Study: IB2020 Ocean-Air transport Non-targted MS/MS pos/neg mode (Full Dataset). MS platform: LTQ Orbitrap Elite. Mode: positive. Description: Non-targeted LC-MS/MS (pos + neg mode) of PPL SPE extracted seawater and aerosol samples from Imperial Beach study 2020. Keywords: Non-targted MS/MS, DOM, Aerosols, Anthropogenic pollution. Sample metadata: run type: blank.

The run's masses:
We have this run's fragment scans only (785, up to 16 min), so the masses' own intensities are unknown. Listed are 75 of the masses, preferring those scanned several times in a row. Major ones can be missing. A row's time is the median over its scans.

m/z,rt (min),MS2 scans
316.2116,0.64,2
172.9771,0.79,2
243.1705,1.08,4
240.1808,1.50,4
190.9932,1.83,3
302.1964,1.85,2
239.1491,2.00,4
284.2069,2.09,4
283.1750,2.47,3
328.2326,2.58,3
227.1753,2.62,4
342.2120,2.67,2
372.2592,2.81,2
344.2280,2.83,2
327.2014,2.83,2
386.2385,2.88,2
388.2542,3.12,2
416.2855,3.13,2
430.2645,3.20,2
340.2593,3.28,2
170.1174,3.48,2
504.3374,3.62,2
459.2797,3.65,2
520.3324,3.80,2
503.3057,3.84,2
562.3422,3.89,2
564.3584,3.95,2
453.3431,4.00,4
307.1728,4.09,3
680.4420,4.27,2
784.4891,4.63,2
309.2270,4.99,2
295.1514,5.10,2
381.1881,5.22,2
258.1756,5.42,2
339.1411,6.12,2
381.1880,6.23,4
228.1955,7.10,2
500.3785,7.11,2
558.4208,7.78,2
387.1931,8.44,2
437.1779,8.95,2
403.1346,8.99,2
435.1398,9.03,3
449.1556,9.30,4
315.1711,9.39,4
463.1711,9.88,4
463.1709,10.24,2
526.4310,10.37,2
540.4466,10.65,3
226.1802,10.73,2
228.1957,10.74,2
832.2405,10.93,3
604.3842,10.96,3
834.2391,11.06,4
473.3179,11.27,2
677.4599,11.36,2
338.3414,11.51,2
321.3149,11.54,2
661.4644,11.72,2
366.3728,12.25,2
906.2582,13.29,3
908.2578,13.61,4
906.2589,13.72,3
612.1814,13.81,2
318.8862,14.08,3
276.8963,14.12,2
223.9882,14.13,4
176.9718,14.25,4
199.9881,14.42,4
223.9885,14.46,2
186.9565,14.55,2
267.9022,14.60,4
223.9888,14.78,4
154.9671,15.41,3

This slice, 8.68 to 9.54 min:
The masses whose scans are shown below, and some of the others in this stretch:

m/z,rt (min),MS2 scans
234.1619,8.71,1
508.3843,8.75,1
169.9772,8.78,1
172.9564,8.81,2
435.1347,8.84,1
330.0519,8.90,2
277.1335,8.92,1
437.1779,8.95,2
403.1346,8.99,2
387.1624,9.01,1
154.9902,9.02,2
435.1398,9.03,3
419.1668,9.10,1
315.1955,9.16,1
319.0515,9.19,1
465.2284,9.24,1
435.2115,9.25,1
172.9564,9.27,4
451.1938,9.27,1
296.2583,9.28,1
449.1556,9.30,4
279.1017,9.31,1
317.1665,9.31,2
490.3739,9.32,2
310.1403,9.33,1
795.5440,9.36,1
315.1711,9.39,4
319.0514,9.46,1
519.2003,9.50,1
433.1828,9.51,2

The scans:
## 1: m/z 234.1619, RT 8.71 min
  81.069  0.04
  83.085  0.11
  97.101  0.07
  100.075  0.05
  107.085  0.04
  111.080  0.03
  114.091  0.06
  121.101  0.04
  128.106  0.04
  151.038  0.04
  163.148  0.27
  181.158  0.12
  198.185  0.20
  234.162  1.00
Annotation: Best ion formula, uncertain: C12H25ClNO+. Confidence 0.79.
Annotated peaks:
- 234.162 = C12H25ClNO+ precursor
- 198.185 = C12H24NO+ loss of HCl
- 128.106 = C7H14NO+
- 121.101 = C9H13+
- 114.091 = C6H12NO+
- 111.080 = C7H11O+
- 107.085 = C8H11+
- 100.075 = C5H10NO+
- 97.101 = C7H13+
- 83.085 = C6H11+
- 81.069 = C6H9+

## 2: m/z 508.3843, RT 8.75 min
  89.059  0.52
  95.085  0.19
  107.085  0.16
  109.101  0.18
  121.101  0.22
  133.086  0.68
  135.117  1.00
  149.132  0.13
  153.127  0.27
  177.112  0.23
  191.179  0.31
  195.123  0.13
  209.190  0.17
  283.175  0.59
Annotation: Likely formula C26H50O8 ([M+NH4]+, ion C26H54NO8+). Confidence 0.76.
Annotated peaks:
- 283.175 = C12H27O7+
- 209.190 = C14H25O+
- 195.123 = C8H19O5+
- 191.179 = C14H23+
- 177.112 = C8H17O4+
- 153.127 = C10H17O+
- 149.132 = C11H17+
- 135.117 = C10H15+
- 133.086 = C6H13O3+
- 121.101 = C9H13+
- 109.101 = C8H13+
- 107.085 = C8H11+
- 95.085 = C7H11+
- 89.059 = C4H9O2+

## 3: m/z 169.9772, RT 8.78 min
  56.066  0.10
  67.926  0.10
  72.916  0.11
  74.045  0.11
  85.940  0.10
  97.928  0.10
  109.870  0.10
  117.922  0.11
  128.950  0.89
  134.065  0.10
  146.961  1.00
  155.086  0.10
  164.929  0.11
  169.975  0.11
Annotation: Likely inorganic or metal-containing ion. Confidence 0.80.

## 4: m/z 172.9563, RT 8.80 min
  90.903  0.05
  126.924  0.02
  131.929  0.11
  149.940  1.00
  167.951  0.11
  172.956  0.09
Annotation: Likely inorganic or metal-containing ion. Confidence 0.80.

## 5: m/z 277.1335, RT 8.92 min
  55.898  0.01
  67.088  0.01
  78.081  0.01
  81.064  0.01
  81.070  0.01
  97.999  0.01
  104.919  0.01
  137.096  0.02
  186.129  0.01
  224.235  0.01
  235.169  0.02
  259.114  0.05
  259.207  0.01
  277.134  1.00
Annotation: No annotation.

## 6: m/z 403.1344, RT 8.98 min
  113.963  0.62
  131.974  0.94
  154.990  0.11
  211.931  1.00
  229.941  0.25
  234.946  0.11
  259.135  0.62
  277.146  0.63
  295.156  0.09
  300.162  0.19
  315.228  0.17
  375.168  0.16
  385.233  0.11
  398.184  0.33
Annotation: Reads as iron adduct ion (FeC16H31N2O4S+). Confidence 0.83.

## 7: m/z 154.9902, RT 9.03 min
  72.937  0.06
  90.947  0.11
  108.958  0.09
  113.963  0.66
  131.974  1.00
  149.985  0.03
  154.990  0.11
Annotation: Likely inorganic or metal-containing ion. Confidence 0.80.

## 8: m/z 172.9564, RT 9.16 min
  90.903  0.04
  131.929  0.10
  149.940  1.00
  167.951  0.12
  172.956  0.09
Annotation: Likely inorganic or metal-containing ion. Confidence 0.80.

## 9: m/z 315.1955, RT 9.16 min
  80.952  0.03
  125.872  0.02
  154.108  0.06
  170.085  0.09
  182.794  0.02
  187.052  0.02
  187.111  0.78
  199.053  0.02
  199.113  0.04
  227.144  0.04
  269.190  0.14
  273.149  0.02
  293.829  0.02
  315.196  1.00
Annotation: The ion is C20H27O3+. This scan alone may not settle the call. Confidence 0.98.
Chance of each structure for C20H26O3 [M+H]+:
- 0.41 4-Oxoretinoic acid, CC(C=CC1=C(C)C(=O)CCC1(C)C)=CC=CC(C)=CC(=O)O
- 0.59 not listed
Annotated peaks:
- 315.196 = C20H27O3+ precursor
- 269.190 = C19H25O+ loss of CH2O2
- 187.111 = C13H15O+

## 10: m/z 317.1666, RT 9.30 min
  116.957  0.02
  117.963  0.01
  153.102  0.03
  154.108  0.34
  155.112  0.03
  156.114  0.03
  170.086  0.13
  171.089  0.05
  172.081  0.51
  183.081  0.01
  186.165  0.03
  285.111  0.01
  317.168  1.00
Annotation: Not annotated.

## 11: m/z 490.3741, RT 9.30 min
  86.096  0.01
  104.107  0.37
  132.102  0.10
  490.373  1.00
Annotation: [M+H]+ of C26H51NO7; probably LDGCC 16:0, CCCCCCCCCCCCCCCC(=O)OCC(O)COC(OCC[N+](C)(C)C)C(=O)[O-] or a near isomer. Confidence 0.84.
Annotated peaks:
- 490.373 = C26H52NO7+ precursor
- 132.102 = C6H14NO2+
- 104.107 = C5H14NO+

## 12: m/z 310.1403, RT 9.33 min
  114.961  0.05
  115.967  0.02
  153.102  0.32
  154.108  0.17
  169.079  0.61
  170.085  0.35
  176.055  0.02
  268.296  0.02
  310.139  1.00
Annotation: Unassigned.

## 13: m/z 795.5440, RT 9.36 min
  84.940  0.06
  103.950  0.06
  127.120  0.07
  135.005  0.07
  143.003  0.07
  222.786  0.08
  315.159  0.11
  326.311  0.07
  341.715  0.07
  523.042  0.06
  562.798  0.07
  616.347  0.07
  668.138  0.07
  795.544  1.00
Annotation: The ion is C39H80NaO14+. This ion alone may not settle the call.

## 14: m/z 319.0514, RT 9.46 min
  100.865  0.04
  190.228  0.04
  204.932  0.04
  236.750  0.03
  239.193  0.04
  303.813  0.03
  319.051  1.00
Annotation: Likely inorganic or metal-containing ion. Confidence 0.65.

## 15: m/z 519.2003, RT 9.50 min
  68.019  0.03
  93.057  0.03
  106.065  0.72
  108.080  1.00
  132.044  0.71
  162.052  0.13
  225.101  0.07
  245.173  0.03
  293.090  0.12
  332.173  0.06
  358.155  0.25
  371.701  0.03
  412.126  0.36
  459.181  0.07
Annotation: Likely formula C29H25F3N4O2 ([M+H]+, ion C29H26F3N4O2+). Confidence 0.85.
Annotated peaks:
- 358.155 = C22H20N3O2+
- 293.090 = C15H12F3N2O+
- 225.101 = C14H13N2O+
- 162.052 = C7H7F3N+
- 108.080 = C7H10N+
- 106.065 = C7H8N+

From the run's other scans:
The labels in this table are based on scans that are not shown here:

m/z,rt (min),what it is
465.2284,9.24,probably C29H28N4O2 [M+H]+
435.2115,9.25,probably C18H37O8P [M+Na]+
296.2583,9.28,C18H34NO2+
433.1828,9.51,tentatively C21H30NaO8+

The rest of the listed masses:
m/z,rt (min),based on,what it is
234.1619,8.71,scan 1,tentatively C12H25ClNO+
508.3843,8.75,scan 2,probably C26H50O8 [M+NH4]+
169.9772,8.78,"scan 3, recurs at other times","probably an inorganic or metal-containing ion (perhaps background, or a peak's tail)"
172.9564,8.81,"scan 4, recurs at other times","probably an inorganic or metal-containing ion (perhaps background, or a peak's tail)"
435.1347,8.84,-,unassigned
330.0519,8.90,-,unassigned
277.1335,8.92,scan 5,unassigned
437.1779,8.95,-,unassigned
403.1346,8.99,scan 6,probably an iron adduct ion
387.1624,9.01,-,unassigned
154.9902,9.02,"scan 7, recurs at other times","probably an inorganic or metal-containing ion (perhaps background, or a peak's tail)"
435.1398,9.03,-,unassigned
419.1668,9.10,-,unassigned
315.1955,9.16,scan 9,probably C20H27O3+
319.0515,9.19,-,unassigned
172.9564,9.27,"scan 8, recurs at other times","probably an inorganic or metal-containing ion (perhaps background, or a peak's tail)"
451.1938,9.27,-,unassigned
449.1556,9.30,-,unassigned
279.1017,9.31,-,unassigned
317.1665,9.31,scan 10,unassigned
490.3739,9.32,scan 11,"likely LDGCC 16:0 or an isomer, C26H51NO7 [M+H]+"
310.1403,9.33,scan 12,unassigned
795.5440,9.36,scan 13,probably C39H80NaO14+
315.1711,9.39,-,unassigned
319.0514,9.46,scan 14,probably an inorganic or metal-containing ion
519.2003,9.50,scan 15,probably C29H25F3N4O2 [M+H]+